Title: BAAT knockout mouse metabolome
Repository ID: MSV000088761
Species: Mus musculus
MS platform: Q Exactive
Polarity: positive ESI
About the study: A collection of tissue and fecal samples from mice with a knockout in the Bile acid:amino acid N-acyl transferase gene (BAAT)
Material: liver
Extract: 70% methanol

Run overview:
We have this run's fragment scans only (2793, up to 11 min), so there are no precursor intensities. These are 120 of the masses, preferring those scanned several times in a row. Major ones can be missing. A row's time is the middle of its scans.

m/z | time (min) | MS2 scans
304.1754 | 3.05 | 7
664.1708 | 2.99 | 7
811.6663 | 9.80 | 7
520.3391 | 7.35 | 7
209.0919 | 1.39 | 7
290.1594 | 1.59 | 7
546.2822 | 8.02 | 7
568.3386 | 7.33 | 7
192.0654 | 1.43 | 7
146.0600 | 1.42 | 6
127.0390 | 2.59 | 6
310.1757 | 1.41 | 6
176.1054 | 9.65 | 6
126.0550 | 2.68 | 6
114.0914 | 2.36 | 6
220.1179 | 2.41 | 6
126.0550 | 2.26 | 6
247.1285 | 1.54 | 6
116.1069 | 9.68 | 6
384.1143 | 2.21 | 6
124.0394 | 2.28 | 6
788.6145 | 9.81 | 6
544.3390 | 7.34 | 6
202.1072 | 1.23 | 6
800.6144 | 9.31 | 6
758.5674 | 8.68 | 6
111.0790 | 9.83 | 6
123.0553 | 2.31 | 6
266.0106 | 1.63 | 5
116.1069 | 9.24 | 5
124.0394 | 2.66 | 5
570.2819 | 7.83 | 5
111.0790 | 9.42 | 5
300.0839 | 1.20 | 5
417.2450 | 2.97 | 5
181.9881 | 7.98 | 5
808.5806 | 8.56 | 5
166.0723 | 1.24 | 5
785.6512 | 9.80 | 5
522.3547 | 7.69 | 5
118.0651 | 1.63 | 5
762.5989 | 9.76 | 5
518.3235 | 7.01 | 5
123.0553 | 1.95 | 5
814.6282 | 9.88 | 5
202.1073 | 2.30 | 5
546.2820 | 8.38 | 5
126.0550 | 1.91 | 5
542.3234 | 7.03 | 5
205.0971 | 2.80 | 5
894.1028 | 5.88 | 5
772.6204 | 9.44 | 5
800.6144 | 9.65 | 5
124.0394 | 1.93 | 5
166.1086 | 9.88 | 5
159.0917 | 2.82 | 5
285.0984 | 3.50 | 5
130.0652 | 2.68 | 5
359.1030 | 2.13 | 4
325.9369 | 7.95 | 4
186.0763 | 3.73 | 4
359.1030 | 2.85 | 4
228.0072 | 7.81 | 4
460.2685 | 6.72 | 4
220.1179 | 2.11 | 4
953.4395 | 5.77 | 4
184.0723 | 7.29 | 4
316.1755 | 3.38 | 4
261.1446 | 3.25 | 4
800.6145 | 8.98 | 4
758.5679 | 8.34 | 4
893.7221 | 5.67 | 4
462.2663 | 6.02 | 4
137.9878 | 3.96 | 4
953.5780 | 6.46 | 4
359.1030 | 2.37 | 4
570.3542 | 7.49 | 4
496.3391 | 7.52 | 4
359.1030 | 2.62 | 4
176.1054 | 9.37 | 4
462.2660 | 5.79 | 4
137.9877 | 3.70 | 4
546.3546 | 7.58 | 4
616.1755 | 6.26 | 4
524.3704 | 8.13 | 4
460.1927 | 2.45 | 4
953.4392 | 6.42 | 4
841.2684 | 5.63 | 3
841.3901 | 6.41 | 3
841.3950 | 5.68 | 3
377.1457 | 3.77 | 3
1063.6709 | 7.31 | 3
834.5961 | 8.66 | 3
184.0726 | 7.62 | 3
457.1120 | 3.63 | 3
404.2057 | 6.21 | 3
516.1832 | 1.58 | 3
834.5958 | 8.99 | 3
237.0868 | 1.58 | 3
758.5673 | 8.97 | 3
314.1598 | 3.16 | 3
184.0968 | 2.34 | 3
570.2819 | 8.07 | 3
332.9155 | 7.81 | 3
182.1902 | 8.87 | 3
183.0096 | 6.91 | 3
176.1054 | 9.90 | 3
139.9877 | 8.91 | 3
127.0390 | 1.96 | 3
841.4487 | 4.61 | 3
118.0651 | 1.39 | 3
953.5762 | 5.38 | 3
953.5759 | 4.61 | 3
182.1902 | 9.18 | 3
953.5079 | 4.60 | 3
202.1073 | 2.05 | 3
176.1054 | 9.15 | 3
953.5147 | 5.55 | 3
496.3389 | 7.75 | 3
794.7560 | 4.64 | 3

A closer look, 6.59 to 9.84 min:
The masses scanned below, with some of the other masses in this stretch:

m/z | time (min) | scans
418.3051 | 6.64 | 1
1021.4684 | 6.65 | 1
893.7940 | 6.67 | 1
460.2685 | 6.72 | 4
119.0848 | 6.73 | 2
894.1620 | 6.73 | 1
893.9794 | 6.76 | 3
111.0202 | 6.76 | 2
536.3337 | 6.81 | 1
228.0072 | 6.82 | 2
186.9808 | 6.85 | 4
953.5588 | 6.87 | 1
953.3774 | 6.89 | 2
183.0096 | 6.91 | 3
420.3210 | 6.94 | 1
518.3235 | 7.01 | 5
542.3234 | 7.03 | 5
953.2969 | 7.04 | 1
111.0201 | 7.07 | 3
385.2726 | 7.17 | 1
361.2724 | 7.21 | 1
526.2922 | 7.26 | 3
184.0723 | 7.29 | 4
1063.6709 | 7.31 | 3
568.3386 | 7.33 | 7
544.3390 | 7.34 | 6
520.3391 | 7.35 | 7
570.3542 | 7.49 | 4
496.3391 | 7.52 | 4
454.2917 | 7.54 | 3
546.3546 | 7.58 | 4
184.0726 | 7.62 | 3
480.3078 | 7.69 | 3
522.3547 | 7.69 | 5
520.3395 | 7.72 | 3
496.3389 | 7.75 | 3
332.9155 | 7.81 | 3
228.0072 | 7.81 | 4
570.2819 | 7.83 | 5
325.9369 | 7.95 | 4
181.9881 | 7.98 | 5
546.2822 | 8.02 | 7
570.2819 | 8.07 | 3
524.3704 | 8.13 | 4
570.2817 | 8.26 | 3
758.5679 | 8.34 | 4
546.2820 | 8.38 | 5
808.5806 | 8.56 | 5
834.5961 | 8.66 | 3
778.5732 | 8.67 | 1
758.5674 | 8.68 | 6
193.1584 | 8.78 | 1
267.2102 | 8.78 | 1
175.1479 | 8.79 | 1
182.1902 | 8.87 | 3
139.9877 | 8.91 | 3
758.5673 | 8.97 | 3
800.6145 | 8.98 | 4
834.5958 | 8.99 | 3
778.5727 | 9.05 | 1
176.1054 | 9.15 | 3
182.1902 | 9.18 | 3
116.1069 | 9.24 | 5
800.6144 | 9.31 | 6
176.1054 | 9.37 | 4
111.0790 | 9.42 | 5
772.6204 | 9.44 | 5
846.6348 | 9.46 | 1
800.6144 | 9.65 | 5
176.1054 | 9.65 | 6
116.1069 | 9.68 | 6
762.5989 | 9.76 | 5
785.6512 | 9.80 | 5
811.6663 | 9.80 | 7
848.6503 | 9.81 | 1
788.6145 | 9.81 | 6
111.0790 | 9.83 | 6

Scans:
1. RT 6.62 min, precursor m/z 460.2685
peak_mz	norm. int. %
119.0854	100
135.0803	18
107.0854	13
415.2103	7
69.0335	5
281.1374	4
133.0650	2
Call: Ion formula probably C26H38NO6+. This scan alone may not settle the call.
Assigned peaks: 69.0335 C4H5O+ | 107.0854 C8H11+ | 119.0854 C9H11+ | 135.0803 C9H11O+ | 415.2103 C24H31O6+ loss of C2H7N

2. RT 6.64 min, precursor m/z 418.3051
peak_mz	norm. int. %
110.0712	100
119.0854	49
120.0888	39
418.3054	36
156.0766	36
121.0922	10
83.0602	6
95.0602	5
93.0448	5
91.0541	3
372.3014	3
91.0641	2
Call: Tentatively the lipid FA 18:2 amide of histidine (C24H39N3O3, [M+H]+).
Assigned peaks: 83.0602 C4H7N2+ | 93.0448 C5H5N2+ | 95.0602 C5H7N2+ | 110.0712 C5H8N3+ | 119.0854 C9H11+ | 156.0766 C6H10N3O2+ | 418.3054 precursor

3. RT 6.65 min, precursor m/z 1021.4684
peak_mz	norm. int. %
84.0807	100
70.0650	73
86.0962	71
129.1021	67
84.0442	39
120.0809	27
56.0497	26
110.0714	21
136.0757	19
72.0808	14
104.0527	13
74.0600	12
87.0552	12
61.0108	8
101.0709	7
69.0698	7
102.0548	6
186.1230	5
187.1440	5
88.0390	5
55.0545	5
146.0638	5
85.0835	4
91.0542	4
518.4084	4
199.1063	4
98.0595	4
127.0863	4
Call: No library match. Formula: undetermined. Fragments with one fitting formula: 110.0714 C5H8N3+, 102.0548 C4H8NO2+, 101.0709 C4H9N2O+, 88.0390 C3H6NO2+, 87.0552 C3H7N2O+, 86.0962 C5H12N+, 84.0807 C5H10N+, 84.0442 C4H6NO+, 74.0600 C3H8NO+, 72.0808 C4H10N+, 70.0650 C4H8N+, 69.0698 C5H9+, 56.0497 C3H6N+.

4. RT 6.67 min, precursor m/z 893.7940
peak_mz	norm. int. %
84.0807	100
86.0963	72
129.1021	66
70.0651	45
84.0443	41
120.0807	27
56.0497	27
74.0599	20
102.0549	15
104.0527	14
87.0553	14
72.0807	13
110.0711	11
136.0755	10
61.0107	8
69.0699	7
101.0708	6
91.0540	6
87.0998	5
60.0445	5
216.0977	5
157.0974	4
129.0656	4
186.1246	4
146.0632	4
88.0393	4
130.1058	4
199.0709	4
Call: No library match. Formula: undetermined. Fragments with one fitting formula: 110.0711 C5H8N3+, 102.0549 C4H8NO2+, 101.0708 C4H9N2O+, 91.0540 C7H7+, 87.0553 C3H7N2O+, 86.0963 C5H12N+, 84.0807 C5H10N+, 84.0443 C4H6NO+, 74.0599 C3H8NO+, 72.0807 C4H10N+, 70.0651 C4H8N+, 69.0699 C5H9+, 60.0445 C2H6NO+, 56.0497 C3H6N+.

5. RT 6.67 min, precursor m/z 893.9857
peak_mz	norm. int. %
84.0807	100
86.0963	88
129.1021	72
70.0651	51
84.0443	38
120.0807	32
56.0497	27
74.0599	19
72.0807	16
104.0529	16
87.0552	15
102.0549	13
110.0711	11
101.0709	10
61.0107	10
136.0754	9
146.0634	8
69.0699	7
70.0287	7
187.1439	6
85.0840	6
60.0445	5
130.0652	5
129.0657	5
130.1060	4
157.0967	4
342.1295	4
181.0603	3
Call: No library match. Formula: undetermined. Fragments with one fitting formula: 110.0711 C5H8N3+, 102.0549 C4H8NO2+, 101.0709 C4H9N2O+, 87.0552 C3H7N2O+, 86.0963 C5H12N+, 84.0807 C5H10N+, 84.0443 C4H6NO+, 74.0599 C3H8NO+, 72.0807 C4H10N+, 70.0651 C4H8N+, 70.0287 C3H4NO+, 69.0699 C5H9+, 60.0445 C2H6NO+, 56.0497 C3H6N+.

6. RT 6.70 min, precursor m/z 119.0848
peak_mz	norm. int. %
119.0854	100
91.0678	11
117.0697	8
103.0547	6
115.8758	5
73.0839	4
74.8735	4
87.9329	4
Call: Ion formula probably C9H11+. This scan alone may not settle the call.

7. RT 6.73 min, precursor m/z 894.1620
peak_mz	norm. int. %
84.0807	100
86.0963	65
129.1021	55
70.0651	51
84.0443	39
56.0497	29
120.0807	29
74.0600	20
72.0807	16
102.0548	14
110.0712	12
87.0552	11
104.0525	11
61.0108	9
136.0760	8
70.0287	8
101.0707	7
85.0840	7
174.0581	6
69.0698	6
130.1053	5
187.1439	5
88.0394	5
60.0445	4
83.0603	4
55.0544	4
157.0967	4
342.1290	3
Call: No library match. Formula: undetermined. Fragments with one fitting formula: 110.0712 C5H8N3+, 102.0548 C4H8NO2+, 101.0707 C4H9N2O+, 87.0552 C3H7N2O+, 86.0963 C5H12N+, 84.0807 C5H10N+, 84.0443 C4H6NO+, 74.0600 C3H8NO+, 72.0807 C4H10N+, 70.0651 C4H8N+, 70.0287 C3H4NO+, 69.0698 C5H9+, 56.0497 C3H6N+.

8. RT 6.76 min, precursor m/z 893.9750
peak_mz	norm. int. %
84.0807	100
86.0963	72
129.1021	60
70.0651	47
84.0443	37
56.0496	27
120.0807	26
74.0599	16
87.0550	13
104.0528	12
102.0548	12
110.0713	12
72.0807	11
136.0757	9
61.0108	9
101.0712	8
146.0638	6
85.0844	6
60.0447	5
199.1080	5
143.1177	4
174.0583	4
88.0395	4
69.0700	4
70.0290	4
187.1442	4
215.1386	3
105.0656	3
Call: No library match. Formula: undetermined. Fragments with one fitting formula: 110.0713 C5H8N3+, 102.0548 C4H8NO2+, 101.0712 C4H9N2O+, 87.0550 C3H7N2O+, 86.0963 C5H12N+, 84.0807 C5H10N+, 84.0443 C4H6NO+, 74.0599 C3H8NO+, 72.0807 C4H10N+, 70.0651 C4H8N+, 56.0496 C3H6N+.

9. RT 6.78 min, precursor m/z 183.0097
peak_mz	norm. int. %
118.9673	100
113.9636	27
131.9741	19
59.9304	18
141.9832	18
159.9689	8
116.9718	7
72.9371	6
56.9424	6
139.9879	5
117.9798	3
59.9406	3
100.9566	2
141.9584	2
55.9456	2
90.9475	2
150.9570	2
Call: Reads as inorganic or metal-containing ion. This scan alone may not settle the call.

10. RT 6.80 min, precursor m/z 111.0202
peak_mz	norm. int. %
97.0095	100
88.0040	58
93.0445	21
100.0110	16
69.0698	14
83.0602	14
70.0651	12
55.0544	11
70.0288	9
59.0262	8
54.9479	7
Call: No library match. Formula: undetermined.

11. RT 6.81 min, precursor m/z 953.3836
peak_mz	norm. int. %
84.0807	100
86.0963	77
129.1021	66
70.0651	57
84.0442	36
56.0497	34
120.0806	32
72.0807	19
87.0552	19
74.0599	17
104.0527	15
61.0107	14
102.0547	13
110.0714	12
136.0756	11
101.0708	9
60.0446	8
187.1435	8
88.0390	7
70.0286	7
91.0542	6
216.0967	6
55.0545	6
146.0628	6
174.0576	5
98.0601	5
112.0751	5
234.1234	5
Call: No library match. Formula: undetermined. Fragments with one fitting formula: 110.0714 C5H8N3+, 102.0547 C4H8NO2+, 101.0708 C4H9N2O+, 91.0542 C7H7+, 88.0390 C3H6NO2+, 87.0552 C3H7N2O+, 86.0963 C5H12N+, 84.0807 C5H10N+, 84.0442 C4H6NO+, 74.0599 C3H8NO+, 72.0807 C4H10N+, 70.0651 C4H8N+, 70.0286 C3H4NO+, 60.0446 C2H6NO+, 56.0497 C3H6N+, 55.0545 C4H7+.

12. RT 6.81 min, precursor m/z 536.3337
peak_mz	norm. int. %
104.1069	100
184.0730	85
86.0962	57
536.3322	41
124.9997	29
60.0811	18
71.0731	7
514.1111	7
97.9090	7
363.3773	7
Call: Tentatively the lipid LPC 18:2;O (C26H50NO8P, [M+H]+).
Assigned peaks: 60.0811 C3H10N+ | 86.0962 C5H12N+ | 104.1069 C5H14NO+ | 124.9997 C2H6O4P+ | 184.0730 C5H15NO4P+ | 536.3322 precursor

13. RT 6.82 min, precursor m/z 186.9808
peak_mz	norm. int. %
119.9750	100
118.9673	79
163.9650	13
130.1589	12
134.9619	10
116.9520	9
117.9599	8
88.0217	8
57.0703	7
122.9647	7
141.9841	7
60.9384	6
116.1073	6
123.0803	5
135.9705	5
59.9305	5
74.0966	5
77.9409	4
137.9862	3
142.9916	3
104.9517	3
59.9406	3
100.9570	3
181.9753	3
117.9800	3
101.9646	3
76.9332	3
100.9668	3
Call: Reads as inorganic or metal-containing ion.

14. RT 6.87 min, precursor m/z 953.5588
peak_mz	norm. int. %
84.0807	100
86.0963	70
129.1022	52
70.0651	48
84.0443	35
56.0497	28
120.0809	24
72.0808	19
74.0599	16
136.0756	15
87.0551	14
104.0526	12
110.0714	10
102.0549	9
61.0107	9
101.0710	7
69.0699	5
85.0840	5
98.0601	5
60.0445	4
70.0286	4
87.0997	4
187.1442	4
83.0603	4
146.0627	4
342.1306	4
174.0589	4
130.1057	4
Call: Probably LPC 14:1, C22H44NO7P, as [2M+Na]+. Another ion of the same compound would help confirm this.
Assigned peaks: 56.0497 C3H6N+ | 60.0445 C2H6NO+ | 69.0699 C5H9+ | 70.0286 C3H4NO+ | 70.0651 C4H8N+ | 72.0808 C4H10N+ | 74.0599 C3H8NO+ | 84.0443 C4H6NO+ | 84.0807 C5H10N+ | 86.0963 C5H12N+ | 87.0551 C3H7N2O+ | 98.0601 C5H8NO+ | 101.0710 C4H9N2O+ | 102.0549 C4H8NO2+ | 187.1442 C9H19N2O2+

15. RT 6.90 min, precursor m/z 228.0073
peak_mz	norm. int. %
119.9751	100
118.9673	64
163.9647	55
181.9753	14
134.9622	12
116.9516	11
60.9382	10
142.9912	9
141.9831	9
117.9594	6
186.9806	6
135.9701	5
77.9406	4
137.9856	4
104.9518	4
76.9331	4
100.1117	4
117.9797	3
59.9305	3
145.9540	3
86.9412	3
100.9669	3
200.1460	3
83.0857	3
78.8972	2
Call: Reads as inorganic or metal-containing ion.

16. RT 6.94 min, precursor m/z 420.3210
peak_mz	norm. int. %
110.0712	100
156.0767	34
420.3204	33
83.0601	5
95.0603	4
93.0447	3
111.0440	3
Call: Tentatively the lipid FA 18:1 amide of histidine (C24H41N3O3, [M+H]+).
Assigned peaks: 83.0601 C4H7N2+ | 95.0603 C5H7N2+ | 110.0712 C5H8N3+ | 156.0767 C6H10N3O2+ | 420.3204 precursor

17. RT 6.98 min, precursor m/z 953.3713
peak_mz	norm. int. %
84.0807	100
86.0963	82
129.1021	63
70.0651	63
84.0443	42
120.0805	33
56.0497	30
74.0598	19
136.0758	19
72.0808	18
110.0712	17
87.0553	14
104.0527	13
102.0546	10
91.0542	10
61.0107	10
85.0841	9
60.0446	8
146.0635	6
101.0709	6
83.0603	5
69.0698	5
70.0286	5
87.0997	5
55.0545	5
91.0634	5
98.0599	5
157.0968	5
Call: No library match. Formula: undetermined. Fragments with one fitting formula: 110.0712 C5H8N3+, 102.0546 C4H8NO2+, 101.0709 C4H9N2O+, 91.0542 C7H7+, 87.0553 C3H7N2O+, 86.0963 C5H12N+, 84.0807 C5H10N+, 84.0443 C4H6NO+, 83.0603 C4H7N2+, 74.0598 C3H8NO+, 72.0808 C4H10N+, 70.0651 C4H8N+, 70.0286 C3H4NO+, 69.0698 C5H9+, 60.0446 C2H6NO+, 56.0497 C3H6N+, 55.0545 C4H7+.

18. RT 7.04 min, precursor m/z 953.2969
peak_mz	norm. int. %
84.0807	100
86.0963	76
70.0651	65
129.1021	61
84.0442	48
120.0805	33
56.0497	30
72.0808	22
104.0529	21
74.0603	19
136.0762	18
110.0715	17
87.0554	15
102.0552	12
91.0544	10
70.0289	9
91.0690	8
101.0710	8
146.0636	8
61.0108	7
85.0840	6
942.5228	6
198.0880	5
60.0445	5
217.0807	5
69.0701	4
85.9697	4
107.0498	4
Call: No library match. Formula: undetermined. Fragments with one fitting formula: 110.0715 C5H8N3+, 102.0552 C4H8NO2+, 101.0710 C4H9N2O+, 91.0544 C7H7+, 87.0554 C3H7N2O+, 86.0963 C5H12N+, 84.0807 C5H10N+, 84.0442 C4H6NO+, 74.0603 C3H8NO+, 72.0808 C4H10N+, 70.0651 C4H8N+, 70.0289 C3H4NO+, 60.0445 C2H6NO+, 56.0497 C3H6N+.

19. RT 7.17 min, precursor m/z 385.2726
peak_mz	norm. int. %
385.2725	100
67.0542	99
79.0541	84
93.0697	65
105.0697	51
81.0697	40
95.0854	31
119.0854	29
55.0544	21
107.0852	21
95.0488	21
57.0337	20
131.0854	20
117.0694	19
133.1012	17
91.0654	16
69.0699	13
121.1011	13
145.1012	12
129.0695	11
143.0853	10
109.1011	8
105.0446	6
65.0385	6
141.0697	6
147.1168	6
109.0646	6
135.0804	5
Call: Ion formula C25H37O3+; adduct and structure open.
Assigned peaks: 55.0544 C4H7+ | 57.0337 C3H5O+ | 65.0385 C5H5+ | 67.0542 C5H7+ | 69.0699 C5H9+ | 79.0541 C6H7+ | 81.0697 C6H9+ | 93.0697 C7H9+ | 95.0488 C6H7O+ | 95.0854 C7H11+ | 105.0697 C8H9+ | 107.0852 C8H11+ | 109.0646 C7H9O+ | 109.1011 C8H13+ | 117.0694 C9H9+ | 119.0854 C9H11+ | 121.1011 C9H13+ | 129.0695 C10H9+ | 131.0854 C10H11+ | 133.1012 C10H13+ | 135.0804 C9H11O+ | 141.0697 C11H9+ | 143.0853 C11H11+ | 145.1012 C11H13+ | 147.1168 C11H15+ | 385.2725 precursor

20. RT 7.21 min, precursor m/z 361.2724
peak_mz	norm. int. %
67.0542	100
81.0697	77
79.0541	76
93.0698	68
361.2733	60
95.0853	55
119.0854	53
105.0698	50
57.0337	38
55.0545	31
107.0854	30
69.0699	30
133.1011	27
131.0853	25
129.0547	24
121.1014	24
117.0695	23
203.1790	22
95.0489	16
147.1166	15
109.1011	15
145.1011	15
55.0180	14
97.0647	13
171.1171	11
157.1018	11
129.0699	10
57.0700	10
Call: Ion formula C23H37O3+; adduct and structure open.
Assigned peaks: 55.0180 C3H3O+ | 55.0545 C4H7+ | 57.0337 C3H5O+ | 57.0700 C4H9+ | 67.0542 C5H7+ | 69.0699 C5H9+ | 79.0541 C6H7+ | 81.0697 C6H9+ | 93.0698 C7H9+ | 95.0489 C6H7O+ | 95.0853 C7H11+ | 97.0647 C6H9O+ | 105.0698 C8H9+ | 107.0854 C8H11+ | 109.1011 C8H13+ | 117.0695 C9H9+ | 119.0854 C9H11+ | 121.1014 C9H13+ | 129.0547 C6H9O3+ | 129.0699 C10H9+ | 131.0853 C10H11+ | 133.1011 C10H13+ | 145.1011 C11H13+ | 147.1166 C11H15+ | 157.1018 C12H13+ | 171.1171 C13H15+ | 203.1790 C15H23+ | 361.2733 precursor

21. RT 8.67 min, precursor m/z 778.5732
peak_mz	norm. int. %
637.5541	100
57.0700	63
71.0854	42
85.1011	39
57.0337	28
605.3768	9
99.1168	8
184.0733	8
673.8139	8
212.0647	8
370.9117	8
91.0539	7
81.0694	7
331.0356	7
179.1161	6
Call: Ion formula C45H81NO7P+; adduct and structure open. Likely class: Glycerophospholipids.
Assigned peaks: 57.0337 C3H5O+ | 57.0700 C4H9+ | 71.0854 C5H11+ | 81.0694 C6H9+ | 85.1011 C6H13+ | 91.0539 C7H7+ | 99.1168 C7H15+ | 184.0733 C5H15NO4P+ | 637.5541 C43H73O3+

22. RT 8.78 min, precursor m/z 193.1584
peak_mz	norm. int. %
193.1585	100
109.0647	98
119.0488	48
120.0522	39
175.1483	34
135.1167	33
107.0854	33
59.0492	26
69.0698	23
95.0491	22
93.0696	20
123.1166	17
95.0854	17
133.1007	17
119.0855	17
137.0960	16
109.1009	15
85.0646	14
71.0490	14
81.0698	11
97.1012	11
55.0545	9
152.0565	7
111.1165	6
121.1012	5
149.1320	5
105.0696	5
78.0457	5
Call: Ion formula C13H21O+; adduct and structure open.
Assigned peaks: 55.0545 C4H7+ | 59.0492 C3H7O+ | 69.0698 C5H9+ | 71.0490 C4H7O+ | 81.0698 C6H9+ | 85.0646 C5H9O+ | 93.0696 C7H9+ | 95.0491 C6H7O+ loss of C7H14 | 95.0854 C7H11+ loss of C6H10O | 97.1012 C7H13+ loss of C6H8O | 105.0696 C8H9+ loss of C5H12O | 107.0854 C8H11+ loss of C5H10O | 109.0647 C7H9O+ loss of C6H12 | 109.1009 C8H13+ loss of C5H8O | 111.1165 C8H15+ loss of C5H6O | 119.0855 C9H11+ loss of C4H10O | 121.1012 C9H13+ loss of C4H8O | 123.1166 C9H15+ loss of C4H6O | 133.1007 C10H13+ loss of C3H8O | 135.1167 C10H15+ loss of C3H6O | 137.0960 C9H13O+ loss of C4H8 | 149.1320 C11H17+ loss of C2H4O | 175.1483 C13H19+ loss of H2O | 193.1585 precursor
Ranked candidates for C13H20O [M+H]+: 0.39 Ionone, CC(=O)C=CC1C(C)=CCCC1(C)C | 0.10 pseudoionone, CC(=O)C=CC=C(C)CCC=C(C)C | 0.04 7-methyl-4-propan-2-yl-1,3,3a,4,5,7a-hexahydroinden-2-one, CC1=CCC(C(C)C)C2CC(=O)CC12 | 0.47 none of these

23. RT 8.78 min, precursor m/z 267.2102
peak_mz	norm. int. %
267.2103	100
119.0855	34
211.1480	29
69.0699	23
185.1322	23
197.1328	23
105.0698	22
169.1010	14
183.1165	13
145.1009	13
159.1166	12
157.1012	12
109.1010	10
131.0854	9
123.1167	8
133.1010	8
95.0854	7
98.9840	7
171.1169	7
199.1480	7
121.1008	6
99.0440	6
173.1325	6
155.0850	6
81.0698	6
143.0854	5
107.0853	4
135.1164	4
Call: Ion formula C20H27+; adduct and structure open.
Assigned peaks: 69.0699 C5H9+ | 81.0698 C6H9+ | 95.0854 C7H11+ | 105.0698 C8H9+ | 107.0853 C8H11+ | 109.1010 C8H13+ | 119.0855 C9H11+ | 121.1008 C9H13+ | 123.1167 C9H15+ | 131.0854 C10H11+ | 133.1010 C10H13+ | 135.1164 C10H15+ | 143.0854 C11H11+ | 145.1009 C11H13+ | 155.0850 C12H11+ | 157.1012 C12H13+ | 159.1166 C12H15+ | 169.1010 C13H13+ loss of C7H14 | 171.1169 C13H15+ loss of C7H12 | 173.1325 C13H17+ loss of C7H10 | 183.1165 C14H15+ loss of C6H12 | 185.1322 C14H17+ loss of C6H10 | 197.1328 C15H17+ loss of C5H10 | 199.1480 C15H19+ loss of C5H8 | 211.1480 C16H19+ loss of C4H8 | 267.2103 precursor

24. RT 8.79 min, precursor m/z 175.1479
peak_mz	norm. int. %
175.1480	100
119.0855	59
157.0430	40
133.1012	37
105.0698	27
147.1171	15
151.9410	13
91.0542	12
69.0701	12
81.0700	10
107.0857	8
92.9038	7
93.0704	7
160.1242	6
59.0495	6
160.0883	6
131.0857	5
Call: Ion formula C13H19+; adduct and structure open.
Assigned peaks: 69.0701 C5H9+ | 81.0700 C6H9+ loss of C7H10 | 91.0542 C7H7+ loss of C6H12 | 93.0704 C7H9+ loss of C6H10 | 105.0698 C8H9+ loss of C5H10 | 107.0857 C8H11+ loss of C5H8 | 119.0855 C9H11+ loss of C4H8 | 131.0857 C10H11+ loss of C3H8 | 133.1012 C10H13+ loss of C3H6 | 147.1171 C11H15+ loss of C2H4 | 160.1242 C12H16+• | 175.1480 precursor
Ranked candidates for C13H20O [M+H-H2O]+: 0.12 2,5,5-trimethyl-1,3,6,7-tetrahydronaphthalen-2-ol, CC1(O)CC=C2C(=CCCC2(C)C)C1 | 0.03 CC1=CC2=CC(O)CC(C)(C)C2CC1 (in silico) | 0.85 none of these

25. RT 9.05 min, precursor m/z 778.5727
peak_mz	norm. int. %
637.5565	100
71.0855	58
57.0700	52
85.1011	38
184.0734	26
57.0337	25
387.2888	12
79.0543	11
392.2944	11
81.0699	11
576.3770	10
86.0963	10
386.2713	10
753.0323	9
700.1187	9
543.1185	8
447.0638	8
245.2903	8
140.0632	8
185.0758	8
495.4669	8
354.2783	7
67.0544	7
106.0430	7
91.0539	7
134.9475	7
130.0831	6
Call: Ion formula probably C45H81NO7P+. Likely class: Glycerophospholipids.
Assigned peaks: 57.0337 C3H5O+ | 57.0700 C4H9+ | 67.0544 C5H7+ | 71.0855 C5H11+ | 79.0543 C6H7+ | 81.0699 C6H9+ | 85.1011 C6H13+ | 86.0963 C5H12N+ | 91.0539 C7H7+ | 134.9475 C2O5P+ | 184.0734 C5H15NO4P+ | 354.2783 C24H36NO+ | 387.2888 C25H39O3+ | 392.2944 C27H38NO+ | 637.5565 C43H73O3+

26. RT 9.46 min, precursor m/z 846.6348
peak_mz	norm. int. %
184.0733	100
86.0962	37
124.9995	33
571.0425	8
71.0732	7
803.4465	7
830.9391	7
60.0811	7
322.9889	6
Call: Level 3: PC O-42:7 | C50H88NO7P | [M+H]+.
Assigned peaks: 60.0811 C3H10N+ | 86.0962 C5H12N+ | 124.9995 C2H6O4P+ | 184.0733 C5H15NO4P+

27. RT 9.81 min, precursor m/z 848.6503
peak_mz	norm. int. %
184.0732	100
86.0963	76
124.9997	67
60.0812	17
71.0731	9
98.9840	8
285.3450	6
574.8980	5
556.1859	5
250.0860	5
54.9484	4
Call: ether phosphatidylcholine; PC O-42:6; C50H90NO7P; [M+H]+.
Assigned peaks: 60.0812 C3H10N+ | 86.0963 C5H12N+ | 98.9840 H4O4P+ | 124.9997 C2H6O4P+ | 184.0732 C5H15NO4P+ | 250.0860 C16H12NO2+

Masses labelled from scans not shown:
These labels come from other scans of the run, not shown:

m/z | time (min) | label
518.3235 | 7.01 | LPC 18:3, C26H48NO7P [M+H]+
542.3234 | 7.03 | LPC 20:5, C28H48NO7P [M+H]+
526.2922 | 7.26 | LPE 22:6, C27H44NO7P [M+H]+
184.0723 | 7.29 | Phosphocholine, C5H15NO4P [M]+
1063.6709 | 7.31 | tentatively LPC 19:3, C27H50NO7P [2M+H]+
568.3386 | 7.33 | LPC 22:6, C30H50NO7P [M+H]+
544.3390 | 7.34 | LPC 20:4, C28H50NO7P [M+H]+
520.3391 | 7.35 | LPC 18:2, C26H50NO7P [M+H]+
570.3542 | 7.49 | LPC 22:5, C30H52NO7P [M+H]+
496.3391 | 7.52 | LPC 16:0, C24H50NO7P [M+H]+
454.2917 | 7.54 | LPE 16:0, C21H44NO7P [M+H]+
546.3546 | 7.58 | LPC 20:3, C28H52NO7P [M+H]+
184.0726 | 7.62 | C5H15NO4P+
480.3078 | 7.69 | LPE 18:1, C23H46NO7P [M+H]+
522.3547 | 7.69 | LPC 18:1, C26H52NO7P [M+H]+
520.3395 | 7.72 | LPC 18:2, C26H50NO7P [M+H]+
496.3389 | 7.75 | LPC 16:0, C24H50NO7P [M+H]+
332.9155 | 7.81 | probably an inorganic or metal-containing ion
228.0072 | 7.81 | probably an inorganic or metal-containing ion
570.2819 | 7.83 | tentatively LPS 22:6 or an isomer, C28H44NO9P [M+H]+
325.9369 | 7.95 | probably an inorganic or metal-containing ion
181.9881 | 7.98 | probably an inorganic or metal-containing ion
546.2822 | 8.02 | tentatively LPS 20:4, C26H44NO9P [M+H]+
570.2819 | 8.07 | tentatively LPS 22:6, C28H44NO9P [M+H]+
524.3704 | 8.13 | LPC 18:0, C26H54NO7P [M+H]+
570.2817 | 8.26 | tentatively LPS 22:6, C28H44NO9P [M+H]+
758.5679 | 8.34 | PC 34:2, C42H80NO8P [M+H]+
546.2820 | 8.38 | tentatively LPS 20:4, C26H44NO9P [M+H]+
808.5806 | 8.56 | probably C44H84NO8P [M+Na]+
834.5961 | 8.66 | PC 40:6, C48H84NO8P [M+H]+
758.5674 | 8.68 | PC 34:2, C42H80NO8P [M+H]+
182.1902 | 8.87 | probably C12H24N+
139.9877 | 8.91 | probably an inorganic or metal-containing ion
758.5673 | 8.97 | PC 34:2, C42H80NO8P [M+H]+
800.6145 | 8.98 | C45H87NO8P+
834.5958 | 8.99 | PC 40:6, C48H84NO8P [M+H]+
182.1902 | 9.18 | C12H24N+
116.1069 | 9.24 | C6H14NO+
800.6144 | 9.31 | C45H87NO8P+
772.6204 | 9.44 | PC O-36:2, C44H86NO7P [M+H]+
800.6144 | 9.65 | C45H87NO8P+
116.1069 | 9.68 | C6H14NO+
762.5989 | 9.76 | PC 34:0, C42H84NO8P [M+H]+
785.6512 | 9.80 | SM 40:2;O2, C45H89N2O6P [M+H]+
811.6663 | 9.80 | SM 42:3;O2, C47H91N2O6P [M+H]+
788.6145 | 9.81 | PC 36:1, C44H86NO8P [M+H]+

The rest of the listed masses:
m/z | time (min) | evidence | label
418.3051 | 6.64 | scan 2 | tentatively FA 18:2 amide of histidine, C24H39N3O3 [M+H]+
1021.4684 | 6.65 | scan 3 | unknown
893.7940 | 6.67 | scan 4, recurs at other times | unknown (perhaps background, or a peak's tail)
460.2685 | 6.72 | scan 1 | tentatively C26H38NO6+
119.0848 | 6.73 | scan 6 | tentatively C9H11+
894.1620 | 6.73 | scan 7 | unknown
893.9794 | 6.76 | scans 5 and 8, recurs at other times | unknown (perhaps background, or a peak's tail)
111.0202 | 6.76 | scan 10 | unknown
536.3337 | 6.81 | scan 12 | tentatively LPC 18:2;O, C26H50NO8P [M+H]+
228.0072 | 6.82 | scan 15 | probably an inorganic or metal-containing ion
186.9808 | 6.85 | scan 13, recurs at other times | probably an inorganic or metal-containing ion (perhaps background, or a peak's tail)
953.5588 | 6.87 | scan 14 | likely LPC 14:1, C22H44NO7P [2M+Na]+
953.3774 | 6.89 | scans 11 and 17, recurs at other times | unknown (perhaps background, or a peak's tail)
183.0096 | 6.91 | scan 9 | probably an inorganic or metal-containing ion
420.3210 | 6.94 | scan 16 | tentatively FA 18:1 amide of histidine, C24H41N3O3 [M+H]+
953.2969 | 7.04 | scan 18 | unknown
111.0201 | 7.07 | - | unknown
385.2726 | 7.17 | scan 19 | C25H37O3+
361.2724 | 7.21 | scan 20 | C23H37O3+
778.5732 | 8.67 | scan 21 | C45H81NO7P+
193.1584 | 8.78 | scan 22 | C13H21O+
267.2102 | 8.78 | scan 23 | C20H27+
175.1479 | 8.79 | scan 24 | C13H19+
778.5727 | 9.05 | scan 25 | tentatively C45H81NO7P+
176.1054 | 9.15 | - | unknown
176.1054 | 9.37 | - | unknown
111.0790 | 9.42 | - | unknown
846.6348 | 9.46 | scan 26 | PC O-42:7, C50H88NO7P [M+H]+
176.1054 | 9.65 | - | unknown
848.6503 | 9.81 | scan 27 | PC O-42:6, C50H90NO7P [M+H]+
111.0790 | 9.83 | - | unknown